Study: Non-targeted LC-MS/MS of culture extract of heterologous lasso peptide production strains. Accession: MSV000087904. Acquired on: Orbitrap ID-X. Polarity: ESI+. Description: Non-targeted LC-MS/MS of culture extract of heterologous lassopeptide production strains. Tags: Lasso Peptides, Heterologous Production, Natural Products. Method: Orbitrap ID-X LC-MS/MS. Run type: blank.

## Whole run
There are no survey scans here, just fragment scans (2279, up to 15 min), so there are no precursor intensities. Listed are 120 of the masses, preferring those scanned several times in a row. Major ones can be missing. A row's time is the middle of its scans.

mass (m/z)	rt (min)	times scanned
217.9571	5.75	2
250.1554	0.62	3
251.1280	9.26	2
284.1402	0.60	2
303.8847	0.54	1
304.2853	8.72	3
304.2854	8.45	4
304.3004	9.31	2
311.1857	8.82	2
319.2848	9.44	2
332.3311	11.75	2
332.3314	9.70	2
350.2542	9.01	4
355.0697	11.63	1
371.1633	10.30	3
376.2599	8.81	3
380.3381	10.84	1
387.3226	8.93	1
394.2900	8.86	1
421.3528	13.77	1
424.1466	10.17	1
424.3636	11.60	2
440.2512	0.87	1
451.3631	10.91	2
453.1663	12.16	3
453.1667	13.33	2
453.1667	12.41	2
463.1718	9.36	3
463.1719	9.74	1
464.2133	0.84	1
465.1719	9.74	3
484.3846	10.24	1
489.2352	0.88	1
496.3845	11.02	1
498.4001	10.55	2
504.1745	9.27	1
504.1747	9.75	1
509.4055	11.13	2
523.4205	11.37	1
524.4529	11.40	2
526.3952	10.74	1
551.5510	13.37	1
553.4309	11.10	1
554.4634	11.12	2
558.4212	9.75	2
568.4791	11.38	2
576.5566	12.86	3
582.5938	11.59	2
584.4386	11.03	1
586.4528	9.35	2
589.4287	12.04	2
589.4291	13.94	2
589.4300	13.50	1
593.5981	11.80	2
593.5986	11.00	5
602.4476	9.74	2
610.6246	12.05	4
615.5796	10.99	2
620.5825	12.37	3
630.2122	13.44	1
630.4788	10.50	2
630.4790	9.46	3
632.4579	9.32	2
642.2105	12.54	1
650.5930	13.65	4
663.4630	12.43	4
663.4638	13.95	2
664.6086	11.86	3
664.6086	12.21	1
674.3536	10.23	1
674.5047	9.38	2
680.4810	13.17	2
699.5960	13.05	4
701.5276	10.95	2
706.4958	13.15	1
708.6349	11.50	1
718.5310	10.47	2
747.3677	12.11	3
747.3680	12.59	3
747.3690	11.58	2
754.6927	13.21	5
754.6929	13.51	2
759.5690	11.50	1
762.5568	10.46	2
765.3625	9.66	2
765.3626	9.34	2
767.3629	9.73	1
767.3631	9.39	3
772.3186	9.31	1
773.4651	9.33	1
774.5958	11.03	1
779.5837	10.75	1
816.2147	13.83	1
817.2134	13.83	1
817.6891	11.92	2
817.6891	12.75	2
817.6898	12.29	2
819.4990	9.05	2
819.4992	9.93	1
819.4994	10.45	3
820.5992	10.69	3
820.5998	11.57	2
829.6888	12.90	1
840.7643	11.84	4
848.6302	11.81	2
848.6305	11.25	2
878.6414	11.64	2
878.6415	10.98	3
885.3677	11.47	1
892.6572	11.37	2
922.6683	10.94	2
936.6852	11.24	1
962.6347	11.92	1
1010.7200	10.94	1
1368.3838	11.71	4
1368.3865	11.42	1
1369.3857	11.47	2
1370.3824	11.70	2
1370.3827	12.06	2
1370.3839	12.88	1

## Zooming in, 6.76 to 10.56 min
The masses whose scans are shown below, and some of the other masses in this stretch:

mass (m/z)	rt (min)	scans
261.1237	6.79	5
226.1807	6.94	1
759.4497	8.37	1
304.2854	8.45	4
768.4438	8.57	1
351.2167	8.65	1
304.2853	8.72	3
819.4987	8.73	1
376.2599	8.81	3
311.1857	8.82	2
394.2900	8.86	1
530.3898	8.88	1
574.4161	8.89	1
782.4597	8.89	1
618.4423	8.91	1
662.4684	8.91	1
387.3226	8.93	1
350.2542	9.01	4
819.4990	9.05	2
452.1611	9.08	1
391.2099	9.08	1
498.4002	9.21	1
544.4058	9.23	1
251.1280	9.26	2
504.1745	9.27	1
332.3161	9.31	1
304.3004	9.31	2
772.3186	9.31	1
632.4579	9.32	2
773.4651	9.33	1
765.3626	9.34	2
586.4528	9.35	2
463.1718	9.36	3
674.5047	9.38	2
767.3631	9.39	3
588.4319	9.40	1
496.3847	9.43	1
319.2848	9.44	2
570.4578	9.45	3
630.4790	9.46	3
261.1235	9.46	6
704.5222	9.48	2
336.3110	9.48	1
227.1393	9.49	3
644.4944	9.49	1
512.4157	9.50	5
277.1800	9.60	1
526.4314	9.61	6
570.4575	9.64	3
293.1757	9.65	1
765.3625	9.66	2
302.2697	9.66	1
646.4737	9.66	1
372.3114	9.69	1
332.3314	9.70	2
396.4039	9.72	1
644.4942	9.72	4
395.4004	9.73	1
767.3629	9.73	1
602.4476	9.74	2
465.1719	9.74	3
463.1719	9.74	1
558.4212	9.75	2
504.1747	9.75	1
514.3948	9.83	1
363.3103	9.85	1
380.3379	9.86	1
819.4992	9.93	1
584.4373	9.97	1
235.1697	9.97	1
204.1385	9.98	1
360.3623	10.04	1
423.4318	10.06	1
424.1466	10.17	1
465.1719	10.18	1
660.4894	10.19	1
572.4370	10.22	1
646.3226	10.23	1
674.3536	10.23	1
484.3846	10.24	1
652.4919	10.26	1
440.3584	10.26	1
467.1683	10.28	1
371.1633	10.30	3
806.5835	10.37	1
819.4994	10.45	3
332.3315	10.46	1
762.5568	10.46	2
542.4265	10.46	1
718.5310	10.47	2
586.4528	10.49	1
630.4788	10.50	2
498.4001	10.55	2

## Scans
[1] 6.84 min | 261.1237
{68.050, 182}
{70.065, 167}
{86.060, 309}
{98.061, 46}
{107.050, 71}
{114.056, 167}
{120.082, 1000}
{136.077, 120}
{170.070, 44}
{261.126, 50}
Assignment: Ion formula C14H17N2O3+; adduct and structure open. This scan alone may not settle the call.

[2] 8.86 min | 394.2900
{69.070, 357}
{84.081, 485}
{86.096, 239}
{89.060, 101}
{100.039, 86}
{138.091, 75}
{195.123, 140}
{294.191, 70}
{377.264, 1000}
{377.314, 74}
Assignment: Tentative composition C21H37N4O3+. (p = 0.75) Class: Benzene and substituted derivatives. What was isolated is the M+1 isotope of that ion.

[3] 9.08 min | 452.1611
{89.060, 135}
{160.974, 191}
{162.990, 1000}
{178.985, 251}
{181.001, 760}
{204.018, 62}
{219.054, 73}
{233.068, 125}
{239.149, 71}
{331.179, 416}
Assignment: Low-mass fragments fit 89.060 C4H9O2+.

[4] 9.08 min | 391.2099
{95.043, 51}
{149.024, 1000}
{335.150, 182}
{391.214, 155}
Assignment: Tentative composition C20H32NaO6+.

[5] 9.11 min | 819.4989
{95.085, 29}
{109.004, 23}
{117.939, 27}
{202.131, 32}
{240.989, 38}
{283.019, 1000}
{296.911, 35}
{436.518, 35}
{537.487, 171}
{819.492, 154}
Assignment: Tentatively the lipid PI 31:0 (C40H77O13P, [M+Na]+). (p = 0.57).
Assigned peaks: 819.492: C40H77NaO13P+ precursor | 537.487: C34H65O4+ | 283.019: C6H13NaO9P+

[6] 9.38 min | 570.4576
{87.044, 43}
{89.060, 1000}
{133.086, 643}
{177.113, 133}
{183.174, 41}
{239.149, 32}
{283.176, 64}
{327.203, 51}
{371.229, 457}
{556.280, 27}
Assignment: Ion C29H64NO9+, likely [M+NH4]+ of C29H60O9; structure open. (p = 0.95). Class: Organooxygen compounds.
Assigned peaks: 183.174: C12H23O+ | 89.060: C4H9O2+ | 87.044: C4H7O2+
Structure candidates for C29H60O9 [M+NH4]+, most likely first: CCCCCCCCCCCC(C)OCCOCCOCCOCCOCCOCCOCCOCCO, p=0.26 | CCCCCCCCCCCCCOCCOCCOCCOCCOCCOCCOCCOCCO, p=0.14 | CCCCCCCCCCC(CC)OCCOCCOCCOCCOCCOCCOCCOCCO (in silico), p=0.04 | CCCCCCC(CCCCCC)OCCOCCOCCOCCOCCOCCOCCOCCO (in silico), p=0.03 | other, p=0.53

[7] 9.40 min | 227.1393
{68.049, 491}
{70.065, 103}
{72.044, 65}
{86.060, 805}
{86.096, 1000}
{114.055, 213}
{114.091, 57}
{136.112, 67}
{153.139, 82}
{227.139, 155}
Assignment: Tentative: cyclo(L-Leu-L-4-Hyp) (C11H18N2O3, [M+H]+), CC(C)CC1NC(=O)C2CC(O)CN2C1=O, or a close isomer. Compound class: Carboxylic acids and derivatives.
Assigned peaks: 227.139: C11H19N2O3+ precursor | 153.139: C9H17N2+ (loss of C2H2O3) | 136.112: C9H14N+ (loss of C2H5NO3) | 114.091: C6H12NO+ | 114.055: C5H8NO2+ | 86.096: C5H12N+ | 86.060: C4H8NO+ | 72.044: C3H6NO+ | 70.065: C4H8N+ | 68.049: C4H6N+

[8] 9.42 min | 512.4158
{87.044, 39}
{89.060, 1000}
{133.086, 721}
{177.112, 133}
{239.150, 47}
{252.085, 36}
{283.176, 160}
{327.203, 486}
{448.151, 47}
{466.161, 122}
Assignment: Ion C26H58NO8+, likely [M+NH4]+ of C26H54O8; structure open. (p = 0.95). Class: Organooxygen compounds.
Assigned peaks: 89.060: C4H9O2+

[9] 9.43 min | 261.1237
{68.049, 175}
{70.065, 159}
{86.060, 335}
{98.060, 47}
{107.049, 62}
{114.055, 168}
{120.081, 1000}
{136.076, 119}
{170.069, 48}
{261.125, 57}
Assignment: Ion C14H17N2O3+, likely [M+H]+ of C14H16N2O3; structure open. (p = 0.94). Class: Carboxylic acids and derivatives.
Assigned peaks: 261.125: C14H17N2O3+ precursor | 136.076: C8H10NO+ | 120.081: C8H10N+ | 114.055: C5H8NO2+ | 107.049: C7H7O+ | 98.060: C5H8NO+ | 86.060: C4H8NO+ | 70.065: C4H8N+ | 68.049: C4H6N+

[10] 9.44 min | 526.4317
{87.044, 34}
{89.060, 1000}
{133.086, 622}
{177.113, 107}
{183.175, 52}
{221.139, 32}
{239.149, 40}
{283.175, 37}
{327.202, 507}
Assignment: Ion C27H60NO8+, likely [M+NH4]+ of C27H56O8; structure open. (p = 0.99). Class: Organooxygen compounds.
Assigned peaks: 183.175: C12H23O+
Structure candidates for C27H56O8 [M+NH4]+, most likely first: CCCCCCCCCCCCCOCCOCCOCCOCCOCCOCCOCCO, p=0.19 | CCCCCCCCCCCC(C)OCCOCCOCCOCCOCCOCCOCCO (in silico), p=0.10 | other, p=0.71

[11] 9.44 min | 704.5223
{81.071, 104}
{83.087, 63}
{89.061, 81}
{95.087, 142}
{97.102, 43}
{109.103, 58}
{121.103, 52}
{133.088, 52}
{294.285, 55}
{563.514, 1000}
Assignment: Ion formula C38H75NO8P+; adduct and structure open. (p = 0.91). Class: Glycerophospholipids.
Assigned peaks: 563.514: C33H72O4P+

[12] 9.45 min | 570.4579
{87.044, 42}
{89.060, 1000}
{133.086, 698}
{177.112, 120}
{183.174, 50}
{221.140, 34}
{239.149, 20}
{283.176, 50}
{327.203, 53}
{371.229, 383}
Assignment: Ion C29H64NO9+, likely [M+NH4]+ of C29H60O9; structure open. (p = 0.96). Class: Organooxygen compounds.
Assigned peaks: 183.174: C12H23O+ | 89.060: C4H9O2+ | 87.044: C4H7O2+
Structure candidates for C29H60O9 [M+NH4]+, most likely first: CCCCCCCCCCCC(C)OCCOCCOCCOCCOCCOCCOCCOCCO, p=0.26 | CCCCCCCCCCCCCOCCOCCOCCOCCOCCOCCOCCOCCO, p=0.14 | CCCCCCCCCCC(CC)OCCOCCOCCOCCOCCOCCOCCOCCO (in silico), p=0.04 | CCCCCCC(CCCCCC)OCCOCCOCCOCCOCCOCCOCCOCCO (in silico), p=0.03 | other, p=0.53

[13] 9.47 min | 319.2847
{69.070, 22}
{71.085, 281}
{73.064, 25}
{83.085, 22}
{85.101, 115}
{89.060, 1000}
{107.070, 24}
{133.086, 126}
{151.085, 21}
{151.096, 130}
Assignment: Ion C18H39O4+, likely [M+H]+ of C18H38O4; structure open. (p = 0.97). Class: Organooxygen compounds.
Assigned peaks: 151.096: C6H15O4+ | 85.101: C6H13+ | 71.085: C5H11+

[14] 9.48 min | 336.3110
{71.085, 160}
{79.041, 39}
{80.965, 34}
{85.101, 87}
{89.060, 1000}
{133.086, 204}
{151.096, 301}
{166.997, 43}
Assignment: Comes out with scan 13, and the two masses fit one molecule, C18H38O4, as [M+H]+ there and [M+NH4]+ here. [M+NH4]+ of C18H38O4; probably Triethylene Glycol Monododecyl Ether, CCCCCCCCCCCCOCCOCCOCCO or a near isomer. (p = 0.76). Class: Organooxygen compounds.
Assigned peaks: 151.096: C6H15O4+ | 85.101: C6H13+ | 71.085: C5H11+

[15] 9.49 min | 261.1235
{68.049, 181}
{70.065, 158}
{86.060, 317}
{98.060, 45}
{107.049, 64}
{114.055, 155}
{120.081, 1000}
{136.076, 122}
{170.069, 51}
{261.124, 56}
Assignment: Ion C14H17N2O3+, likely [M+H]+ of C14H16N2O3; structure open. (p = 0.94). Class: Carboxylic acids and derivatives.
Assigned peaks: 261.124: C14H17N2O3+ precursor | 136.076: C8H10NO+ | 120.081: C8H10N+ | 114.055: C5H8NO2+ | 107.049: C7H7O+ | 98.060: C5H8NO+ | 86.060: C4H8NO+ | 70.065: C4H8N+ | 68.049: C4H6N+

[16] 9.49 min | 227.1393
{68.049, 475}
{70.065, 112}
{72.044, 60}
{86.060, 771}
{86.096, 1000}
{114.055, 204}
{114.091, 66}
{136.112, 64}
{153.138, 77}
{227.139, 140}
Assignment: Level 2: cyclo(L-Leu-L-4-Hyp) | C11H18N2O3 | [M+H]+ | CC(C)CC1NC(=O)C2CC(O)CN2C1=O A positional isomer or stereoisomer could give the same spectrum.
Assigned peaks: 227.139: C11H19N2O3+ precursor | 153.138: C9H17N2+ (loss of C2H2O3) | 136.112: C9H14N+ (loss of C2H5NO3) | 114.091: C6H12NO+ | 114.055: C5H8NO2+ | 86.096: C5H12N+ | 86.060: C4H8NO+ | 72.044: C3H6NO+ | 70.065: C4H8N+ | 68.049: C4H6N+

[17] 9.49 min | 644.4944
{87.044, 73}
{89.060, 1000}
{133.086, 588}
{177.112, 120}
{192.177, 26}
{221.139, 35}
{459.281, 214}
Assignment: Ion C32H70NO11+, likely [M+NH4]+ of C32H66O11; structure open. (p = 0.90). Class: Organooxygen compounds.
Assigned peaks: 89.060: C4H9O2+ | 87.044: C4H7O2+
Structure candidates for C32H66O11 [M+NH4]+, most likely first: CCCCCCCCCCCCOCCOCCOCCOCCOCCOCCOCCOCCOCCOCCO, p=0.37 | CC(C)CC(C)CC(CC(C)C)OCCOCCOCCOCCOCCOCCOCCOCCOCCOCCO, p=0.06 | CCCCCCCCCCC(C)OCCOCCOCCOCCOCCOCCOCCOCCOCCOCCO (in silico), p=0.04 | other, p=0.53

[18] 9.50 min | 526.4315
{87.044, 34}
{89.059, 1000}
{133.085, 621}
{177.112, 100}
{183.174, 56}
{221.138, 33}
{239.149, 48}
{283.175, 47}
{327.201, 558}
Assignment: Ion C27H60NO8+, likely [M+NH4]+ of C27H56O8; structure open. (p = 0.99). Class: Organooxygen compounds.
Assigned peaks: 327.201: C14H31O8+ | 283.175: C12H27O7+ | 239.149: C10H23O6+ | 183.174: C12H23O+
Structure candidates for C27H56O8 [M+NH4]+, most likely first: CCCCCCCCCCCCCOCCOCCOCCOCCOCCOCCOCCO, p=0.19 | CCCCCCCCCCCC(C)OCCOCCOCCOCCOCCOCCOCCO (in silico), p=0.10 | other, p=0.71

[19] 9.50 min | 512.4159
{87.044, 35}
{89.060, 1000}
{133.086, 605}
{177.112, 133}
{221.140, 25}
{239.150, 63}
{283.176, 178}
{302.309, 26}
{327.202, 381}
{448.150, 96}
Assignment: Ion C26H58NO8+, likely [M+NH4]+ of C26H54O8; structure open. (p = 0.95). Class: Organooxygen compounds.
Assigned peaks: 89.060: C4H9O2+

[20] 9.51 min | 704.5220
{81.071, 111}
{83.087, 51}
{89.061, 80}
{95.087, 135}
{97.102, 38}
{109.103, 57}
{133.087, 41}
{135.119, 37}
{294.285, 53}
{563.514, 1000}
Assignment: Ion formula C38H75NO8P+; adduct and structure open. (p = 0.91). Class: Glycerophospholipids.
Assigned peaks: 563.514: C33H72O4P+

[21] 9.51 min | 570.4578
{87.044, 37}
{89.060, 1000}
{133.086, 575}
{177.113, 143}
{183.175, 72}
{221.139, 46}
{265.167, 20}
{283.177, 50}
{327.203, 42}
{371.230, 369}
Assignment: Ion C29H64NO9+, likely [M+NH4]+ of C29H60O9; structure open. (p = 0.96). Class: Organooxygen compounds.
Assigned peaks: 89.060: C4H9O2+
Structure candidates for C29H60O9 [M+NH4]+, most likely first: CCCCCCCCCCCC(C)OCCOCCOCCOCCOCCOCCOCCOCCO, p=0.26 | CCCCCCCCCCCCCOCCOCCOCCOCCOCCOCCOCCOCCO, p=0.14 | CCCCCCCCCCC(CC)OCCOCCOCCOCCOCCOCCOCCOCCO (in silico), p=0.04 | CCCCCCC(CCCCCC)OCCOCCOCCOCCOCCOCCOCCOCCO (in silico), p=0.03 | other, p=0.53

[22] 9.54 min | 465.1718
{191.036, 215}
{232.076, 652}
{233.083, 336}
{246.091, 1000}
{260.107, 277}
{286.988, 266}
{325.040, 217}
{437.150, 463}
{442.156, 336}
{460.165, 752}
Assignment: Reads as metal adduct ion. (p = 0.57)

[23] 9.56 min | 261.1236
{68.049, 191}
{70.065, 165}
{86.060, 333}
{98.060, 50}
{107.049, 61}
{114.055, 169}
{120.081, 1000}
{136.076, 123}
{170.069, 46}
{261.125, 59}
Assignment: Ion C14H17N2O3+, likely [M+H]+ of C14H16N2O3; structure open. (p = 0.94).
Assigned peaks: 261.125: C14H17N2O3+ precursor | 136.076: C8H10NO+ | 120.081: C8H10N+ | 114.055: C5H8NO2+ | 107.049: C7H7O+ | 98.060: C5H8NO+ | 86.060: C4H8NO+ | 70.065: C4H8N+ | 68.049: C4H6N+

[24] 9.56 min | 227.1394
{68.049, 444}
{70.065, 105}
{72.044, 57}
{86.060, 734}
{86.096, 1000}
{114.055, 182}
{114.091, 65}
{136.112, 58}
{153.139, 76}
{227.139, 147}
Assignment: Putatively cyclo(L-Leu-L-4-Hyp) (C11H18N2O3, [M+H]+): CC(C)CC1NC(=O)C2CC(O)CN2C1=O Stereochemistry is not determined. (Organic acids and derivatives > Carboxylic acids and derivatives).
Assigned peaks: 227.139: C11H19N2O3+ precursor | 153.139: C9H17N2+ (loss of C2H2O3) | 136.112: C9H14N+ (loss of C2H5NO3) | 114.091: C6H12NO+ | 114.055: C5H8NO2+ | 86.096: C5H12N+ | 86.060: C4H8NO+ | 72.044: C3H6NO+ | 70.065: C4H8N+ | 68.049: C4H6N+

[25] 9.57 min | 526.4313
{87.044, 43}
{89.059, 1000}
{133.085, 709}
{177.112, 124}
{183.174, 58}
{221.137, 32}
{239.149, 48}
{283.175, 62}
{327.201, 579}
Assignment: Ion C27H60NO8+, likely [M+NH4]+ of C27H56O8; structure open. (p = 0.99). Class: Organooxygen compounds.
Assigned peaks: 327.201: C14H31O8+ | 283.175: C12H27O7+ | 239.149: C10H23O6+ | 183.174: C12H23O+ | 87.044: C4H7O2+
Structure candidates for C27H56O8 [M+NH4]+, most likely first: CCCCCCCCCCCCCOCCOCCOCCOCCOCCOCCOCCO, p=0.19 | CCCCCCCCCCCC(C)OCCOCCOCCOCCOCCOCCOCCO (in silico), p=0.10 | other, p=0.71

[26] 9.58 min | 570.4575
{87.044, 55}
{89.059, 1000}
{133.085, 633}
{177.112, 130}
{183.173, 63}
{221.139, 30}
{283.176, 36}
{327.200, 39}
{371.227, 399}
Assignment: Ion C29H64NO9+, likely [M+NH4]+ of C29H60O9; structure open. (p = 0.96). Class: Organooxygen compounds.
Assigned peaks: 371.227: C16H35O9+ | 183.173: C12H23O+ | 89.059: C4H9O2+ | 87.044: C4H7O2+
Structure candidates for C29H60O9 [M+NH4]+, most likely first: CCCCCCCCCCCC(C)OCCOCCOCCOCCOCCOCCOCCOCCO, p=0.26 | CCCCCCCCCCCCCOCCOCCOCCOCCOCCOCCOCCOCCO, p=0.14 | CCCCCCCCCCC(CC)OCCOCCOCCOCCOCCOCCOCCOCCO (in silico), p=0.04 | CCCCCCC(CCCCCC)OCCOCCOCCOCCOCCOCCOCCOCCO (in silico), p=0.03 | other, p=0.53

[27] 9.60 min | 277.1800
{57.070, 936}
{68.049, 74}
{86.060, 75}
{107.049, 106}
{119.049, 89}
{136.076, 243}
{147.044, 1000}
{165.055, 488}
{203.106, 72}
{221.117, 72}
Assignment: [M+H]+ of C17H24O3; best candidate, uncertain: 3,5-Di-tert-butyl-4-hydroxycinnamic acid, (E)-, CC(C)(C)c1cc(C=CC(=O)O)cc(C(C)(C)C)c1O. (p = 0.65).
Assigned peaks: 221.117: C13H17O3+ (loss of C4H8) | 203.106: C13H15O2+ (loss of C4H10O) | 165.055: C9H9O3+ | 147.044: C9H7O2+ | 119.049: C8H7O+ | 107.049: C7H7O+ | 57.070: C4H9+
Structure candidates for C17H24O3 [M+H]+, most likely first: 3,5-Di-tert-butyl-4-hydroxycinnamic acid, (E)-, CC(C)(C)c1cc(C=CC(=O)O)cc(C(C)(C)C)c1O, p=0.65 | other, p=0.35

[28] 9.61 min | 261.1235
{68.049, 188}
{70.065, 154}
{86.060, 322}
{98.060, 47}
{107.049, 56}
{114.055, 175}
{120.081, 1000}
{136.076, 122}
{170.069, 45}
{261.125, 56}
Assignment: Ion formula C14H17N2O3+; adduct and structure open. (p = 1.00). Class: Carboxylic acids and derivatives.
Assigned peaks: 261.125: C14H17N2O3+ precursor | 136.076: C8H10NO+ | 120.081: C8H10N+ | 114.055: C5H8NO2+ | 107.049: C7H7O+ | 98.060: C5H8NO+ | 86.060: C4H8NO+ | 70.065: C4H8N+ | 68.049: C4H6N+

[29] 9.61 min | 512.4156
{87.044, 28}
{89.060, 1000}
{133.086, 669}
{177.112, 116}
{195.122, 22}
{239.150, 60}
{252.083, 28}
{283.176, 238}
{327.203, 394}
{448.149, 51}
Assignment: Ion C26H58NO8+, likely [M+NH4]+ of C26H54O8; structure open. (p = 0.95). Class: Organooxygen compounds.
Assigned peaks: 89.060: C4H9O2+

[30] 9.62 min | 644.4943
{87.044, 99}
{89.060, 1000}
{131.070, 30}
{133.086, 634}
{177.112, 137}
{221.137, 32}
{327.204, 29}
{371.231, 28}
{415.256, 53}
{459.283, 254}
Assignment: Ion C32H70NO11+, likely [M+NH4]+ of C32H66O11; structure open. (p = 0.90). Class: Organooxygen compounds.
Assigned peaks: 89.060: C4H9O2+ | 87.044: C4H7O2+
Structure candidates for C32H66O11 [M+NH4]+, most likely first: CCCCCCCCCCCCOCCOCCOCCOCCOCCOCCOCCOCCOCCOCCO, p=0.37 | CC(C)CC(C)CC(CC(C)C)OCCOCCOCCOCCOCCOCCOCCOCCOCCOCCO, p=0.06 | CCCCCCCCCCC(C)OCCOCCOCCOCCOCCOCCOCCOCCOCCOCCO (in silico), p=0.04 | other, p=0.53

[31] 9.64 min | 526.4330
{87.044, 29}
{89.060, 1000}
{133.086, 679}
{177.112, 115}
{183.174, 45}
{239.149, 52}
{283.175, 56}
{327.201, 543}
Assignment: Ion C27H60NO8+, likely [M+NH4]+ of C27H56O8; structure open. (p = 0.99). Class: Organooxygen compounds.
Assigned peaks: 327.201: C14H31O8+ | 283.175: C12H27O7+ | 239.149: C10H23O6+ | 183.174: C12H23O+
Structure candidates for C27H56O8 [M+NH4]+, most likely first: CCCCCCCCCCCCCOCCOCCOCCOCCOCCOCCOCCO, p=0.19 | CCCCCCCCCCCC(C)OCCOCCOCCOCCOCCOCCOCCO (in silico), p=0.10 | other, p=0.71

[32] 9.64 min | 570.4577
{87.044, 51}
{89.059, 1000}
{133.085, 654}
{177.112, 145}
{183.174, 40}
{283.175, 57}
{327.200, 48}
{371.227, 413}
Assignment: Ion C29H64NO9+, likely [M+NH4]+ of C29H60O9; structure open. (p = 0.96).
Assigned peaks: 371.227: C16H35O9+ | 327.200: C14H31O8+ | 283.175: C12H27O7+ | 183.174: C12H23O+ | 89.059: C4H9O2+ | 87.044: C4H7O2+
Structure candidates for C29H60O9 [M+NH4]+, most likely first: CCCCCCCCCCCC(C)OCCOCCOCCOCCOCCOCCOCCOCCO, p=0.26 | CCCCCCCCCCCCCOCCOCCOCCOCCOCCOCCOCCOCCO, p=0.14 | CCCCCCCCCCC(CC)OCCOCCOCCOCCOCCOCCOCCOCCO (in silico), p=0.04 | CCCCCCC(CCCCCC)OCCOCCOCCOCCOCCOCCOCCOCCO (in silico), p=0.03 | other, p=0.53

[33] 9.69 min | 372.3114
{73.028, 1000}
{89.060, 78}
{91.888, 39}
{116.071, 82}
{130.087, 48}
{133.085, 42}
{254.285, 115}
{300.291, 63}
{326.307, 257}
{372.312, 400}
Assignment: Ion formula C21H42NO4+; adduct and structure open. This scan alone may not settle the call. (p = 0.97).
Assigned peaks: 372.312: C21H42NO4+ precursor | 130.087: C6H12NO2+ | 116.071: C5H10NO2+ | 73.028: C3H5O2+

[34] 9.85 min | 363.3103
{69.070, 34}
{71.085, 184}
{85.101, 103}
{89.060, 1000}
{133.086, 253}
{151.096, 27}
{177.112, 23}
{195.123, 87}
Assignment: [M+H]+ of C20H42O5; probably 3,6,9,12-Tetraoxatetracosan-1-ol, CCCCCCCCCCCCOCCOCCOCCOCCO or a near isomer. (p = 0.89). Class: Organooxygen compounds.
Assigned peaks: 195.123: C8H19O5+ | 85.101: C6H13+ | 71.085: C5H11+

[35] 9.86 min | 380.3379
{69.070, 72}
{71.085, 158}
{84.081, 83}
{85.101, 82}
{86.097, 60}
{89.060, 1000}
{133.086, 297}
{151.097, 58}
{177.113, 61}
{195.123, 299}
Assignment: Comes out with scan 34, and together they fit one molecule, C20H42O5, as [M+H]+ there and [M+NH4]+ here. Tentatively 3,6,9,12-Tetraoxatetracosan-1-ol, CCCCCCCCCCCCOCCOCCOCCOCCO or a related isomer (C20H42O5, [M+NH4]+). (p = 0.52). Class: Organooxygen compounds.
Assigned peaks: 195.123: C8H19O5+ | 151.097: C6H15O4+ | 85.101: C6H13+ | 71.085: C5H11+ | 69.070: C5H9+

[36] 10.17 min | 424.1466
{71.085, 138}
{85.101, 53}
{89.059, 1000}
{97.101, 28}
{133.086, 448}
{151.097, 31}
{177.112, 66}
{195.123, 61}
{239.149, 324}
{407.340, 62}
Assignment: Low-mass fragments fit 89.059 C4H9O2+, 85.101 C6H13+, 71.085 C5H11+. Possible markers: 89.059 (polyethylene glycol unit).

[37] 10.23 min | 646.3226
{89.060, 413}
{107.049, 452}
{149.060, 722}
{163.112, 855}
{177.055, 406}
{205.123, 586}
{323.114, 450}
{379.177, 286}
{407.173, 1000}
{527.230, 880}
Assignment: Low-mass fragments fit 107.049 C7H7O+, 89.060 C4H9O2+. Possible markers: 89.060 (polyethylene glycol unit).

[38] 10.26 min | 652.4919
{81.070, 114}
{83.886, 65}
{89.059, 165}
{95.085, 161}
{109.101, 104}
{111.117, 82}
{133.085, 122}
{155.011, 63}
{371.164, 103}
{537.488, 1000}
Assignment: Tentative composition C34H71NO8P+.

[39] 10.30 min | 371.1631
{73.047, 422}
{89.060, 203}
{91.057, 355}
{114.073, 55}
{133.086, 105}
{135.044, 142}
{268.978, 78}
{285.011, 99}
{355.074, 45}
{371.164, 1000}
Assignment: Probably not a sample metabolite as such: magnesium adduct ion, MgC10H27N4O9+. (p = 0.96)

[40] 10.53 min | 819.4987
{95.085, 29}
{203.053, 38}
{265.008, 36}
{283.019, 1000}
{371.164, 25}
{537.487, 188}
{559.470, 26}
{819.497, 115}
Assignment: Tentatively the lipid PI 31:0 (C40H77O13P, [M+Na]+). (p = 0.58).
Assigned peaks: 819.497: C40H77NaO13P+ precursor | 537.487: C34H65O4+ | 283.019: C6H13NaO9P+

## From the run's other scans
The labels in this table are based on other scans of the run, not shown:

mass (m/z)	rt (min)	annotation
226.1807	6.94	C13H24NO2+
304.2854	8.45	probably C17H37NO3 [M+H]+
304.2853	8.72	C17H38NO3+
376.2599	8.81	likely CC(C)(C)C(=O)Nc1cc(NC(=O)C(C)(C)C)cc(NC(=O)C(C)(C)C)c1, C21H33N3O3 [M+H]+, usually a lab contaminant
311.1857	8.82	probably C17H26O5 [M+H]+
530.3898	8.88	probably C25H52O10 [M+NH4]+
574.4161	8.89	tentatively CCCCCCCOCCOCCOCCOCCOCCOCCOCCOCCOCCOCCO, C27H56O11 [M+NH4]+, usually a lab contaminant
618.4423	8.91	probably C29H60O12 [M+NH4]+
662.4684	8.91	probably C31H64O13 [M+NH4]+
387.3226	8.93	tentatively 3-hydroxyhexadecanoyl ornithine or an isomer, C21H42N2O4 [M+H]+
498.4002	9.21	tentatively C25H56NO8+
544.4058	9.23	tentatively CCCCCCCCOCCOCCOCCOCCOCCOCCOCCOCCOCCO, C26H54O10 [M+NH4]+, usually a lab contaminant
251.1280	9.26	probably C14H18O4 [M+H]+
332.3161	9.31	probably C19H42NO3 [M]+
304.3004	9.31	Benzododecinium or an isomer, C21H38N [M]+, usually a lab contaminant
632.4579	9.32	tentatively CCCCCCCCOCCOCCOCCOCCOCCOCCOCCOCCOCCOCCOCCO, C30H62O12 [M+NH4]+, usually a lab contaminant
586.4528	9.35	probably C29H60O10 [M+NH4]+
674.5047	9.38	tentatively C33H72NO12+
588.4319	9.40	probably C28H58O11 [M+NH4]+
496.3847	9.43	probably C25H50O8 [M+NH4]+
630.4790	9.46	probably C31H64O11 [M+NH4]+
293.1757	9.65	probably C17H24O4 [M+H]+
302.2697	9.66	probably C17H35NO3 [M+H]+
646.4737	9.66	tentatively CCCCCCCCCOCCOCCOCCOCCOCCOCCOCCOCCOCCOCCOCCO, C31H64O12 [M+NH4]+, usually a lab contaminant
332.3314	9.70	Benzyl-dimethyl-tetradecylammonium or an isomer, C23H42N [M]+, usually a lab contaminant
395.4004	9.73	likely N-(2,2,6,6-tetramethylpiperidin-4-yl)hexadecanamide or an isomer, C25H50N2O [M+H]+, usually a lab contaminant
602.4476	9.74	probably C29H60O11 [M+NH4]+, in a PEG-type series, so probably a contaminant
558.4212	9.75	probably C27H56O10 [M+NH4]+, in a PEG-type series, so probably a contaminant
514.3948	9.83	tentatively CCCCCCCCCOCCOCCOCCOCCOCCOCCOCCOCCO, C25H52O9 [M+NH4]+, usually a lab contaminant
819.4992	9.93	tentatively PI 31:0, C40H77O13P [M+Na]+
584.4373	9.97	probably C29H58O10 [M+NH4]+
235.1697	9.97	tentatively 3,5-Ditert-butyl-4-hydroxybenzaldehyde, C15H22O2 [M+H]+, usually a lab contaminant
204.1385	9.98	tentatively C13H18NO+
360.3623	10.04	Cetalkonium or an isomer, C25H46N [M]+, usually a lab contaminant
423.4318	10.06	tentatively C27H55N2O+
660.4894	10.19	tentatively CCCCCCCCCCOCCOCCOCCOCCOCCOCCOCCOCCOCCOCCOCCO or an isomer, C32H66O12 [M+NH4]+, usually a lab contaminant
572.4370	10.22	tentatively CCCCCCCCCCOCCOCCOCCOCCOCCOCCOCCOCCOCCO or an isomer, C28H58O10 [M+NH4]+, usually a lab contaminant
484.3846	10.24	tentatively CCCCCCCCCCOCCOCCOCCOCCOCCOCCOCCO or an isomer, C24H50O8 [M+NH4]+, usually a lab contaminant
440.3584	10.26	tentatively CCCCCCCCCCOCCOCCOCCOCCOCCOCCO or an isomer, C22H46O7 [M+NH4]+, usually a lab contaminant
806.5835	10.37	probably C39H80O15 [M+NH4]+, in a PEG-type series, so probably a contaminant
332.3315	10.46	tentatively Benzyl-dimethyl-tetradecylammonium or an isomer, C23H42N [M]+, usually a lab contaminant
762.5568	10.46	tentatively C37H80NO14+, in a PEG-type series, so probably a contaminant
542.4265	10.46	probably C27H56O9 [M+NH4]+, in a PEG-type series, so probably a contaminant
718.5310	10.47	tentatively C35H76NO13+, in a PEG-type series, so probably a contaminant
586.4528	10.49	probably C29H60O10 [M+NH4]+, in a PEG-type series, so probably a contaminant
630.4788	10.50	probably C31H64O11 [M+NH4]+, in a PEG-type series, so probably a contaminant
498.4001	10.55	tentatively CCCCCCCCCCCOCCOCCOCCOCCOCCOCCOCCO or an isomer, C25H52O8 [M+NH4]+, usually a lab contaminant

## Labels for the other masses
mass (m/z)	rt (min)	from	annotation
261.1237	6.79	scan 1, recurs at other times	probably C14H17N2O3+ (perhaps background, or a peak's tail)
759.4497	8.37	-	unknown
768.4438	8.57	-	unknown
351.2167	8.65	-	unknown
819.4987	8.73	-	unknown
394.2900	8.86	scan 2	perhaps an isotope peak of C21H37N4O3+
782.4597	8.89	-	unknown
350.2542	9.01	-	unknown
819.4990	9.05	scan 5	tentatively PI 31:0, C40H77O13P [M+Na]+
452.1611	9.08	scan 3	unknown
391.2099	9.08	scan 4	tentatively C20H32NaO6+
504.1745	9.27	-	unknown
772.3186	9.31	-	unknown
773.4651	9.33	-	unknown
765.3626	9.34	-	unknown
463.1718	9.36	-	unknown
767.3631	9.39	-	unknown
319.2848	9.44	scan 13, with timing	probably [M+H]+ of the molecule that gives 336.3110 (likely Triethylene Glycol Monododecyl Ether or an isomer), usually a lab contaminant
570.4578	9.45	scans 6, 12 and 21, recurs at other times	probably C29H60O9 [M+NH4]+ (perhaps background, or a peak's tail)
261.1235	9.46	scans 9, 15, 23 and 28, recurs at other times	probably C14H16N2O3 [M+H]+ (perhaps background, or a peak's tail)
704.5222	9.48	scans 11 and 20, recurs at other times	C38H75NO8P+ (perhaps background, or a peak's tail)
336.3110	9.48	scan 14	likely Triethylene Glycol Monododecyl Ether or an isomer, C18H38O4 [M+NH4]+, usually a lab contaminant
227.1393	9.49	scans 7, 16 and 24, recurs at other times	putatively cyclo(L-Leu-L-4-Hyp) or an isomer, C11H18N2O3 [M+H]+ (perhaps background, or a peak's tail)
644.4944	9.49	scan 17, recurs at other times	probably C32H66O11 [M+NH4]+ (perhaps background, or a peak's tail)
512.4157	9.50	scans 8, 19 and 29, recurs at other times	probably C26H54O8 [M+NH4]+ (perhaps background, or a peak's tail)
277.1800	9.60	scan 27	tentatively 3,5-Di-tert-butyl-4-hydroxycinnamic acid, (E)-, C17H24O3 [M+H]+, usually a lab contaminant
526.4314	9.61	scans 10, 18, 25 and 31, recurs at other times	probably C27H56O8 [M+NH4]+ (perhaps background, or a peak's tail)
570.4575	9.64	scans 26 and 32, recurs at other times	probably C29H60O9 [M+NH4]+ (perhaps background, or a peak's tail)
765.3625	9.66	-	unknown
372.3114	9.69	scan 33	probably C21H42NO4+
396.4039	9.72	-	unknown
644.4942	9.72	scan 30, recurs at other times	probably C32H66O11 [M+NH4]+ (perhaps background, or a peak's tail)
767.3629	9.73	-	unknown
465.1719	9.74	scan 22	probably a metal adduct ion
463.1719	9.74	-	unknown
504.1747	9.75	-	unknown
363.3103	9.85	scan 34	likely 3,6,9,12-Tetraoxatetracosan-1-ol or an isomer, C20H42O5 [M+H]+, usually a lab contaminant
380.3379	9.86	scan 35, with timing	probably [M+NH4]+ of the molecule that gives 363.3103 (likely 3,6,9,12-Tetraoxatetracosan-1-ol or an isomer), usually a lab contaminant
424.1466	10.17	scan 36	unknown
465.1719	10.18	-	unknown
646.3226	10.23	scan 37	unknown
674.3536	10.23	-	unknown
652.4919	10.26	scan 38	tentatively C34H71NO8P+
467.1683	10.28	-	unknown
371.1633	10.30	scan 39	probably a magnesium adduct ion
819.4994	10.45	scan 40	tentatively PI 31:0, C40H77O13P [M+Na]+

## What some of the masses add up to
- At 9.48 min, 2 masses probably come from one molecule, likely Triethylene Glycol Monododecyl Ether or an isomer (C18H38O4), usually a lab contaminant: 336.3110 [M+NH4]+ and 319.2848 [M+H]+.
- At 9.85 min, 2 masses probably come from one molecule, likely 3,6,9,12-Tetraoxatetracosan-1-ol or an isomer (C20H42O5), usually a lab contaminant: 363.3103 [M+H]+ and 380.3379 [M+NH4]+.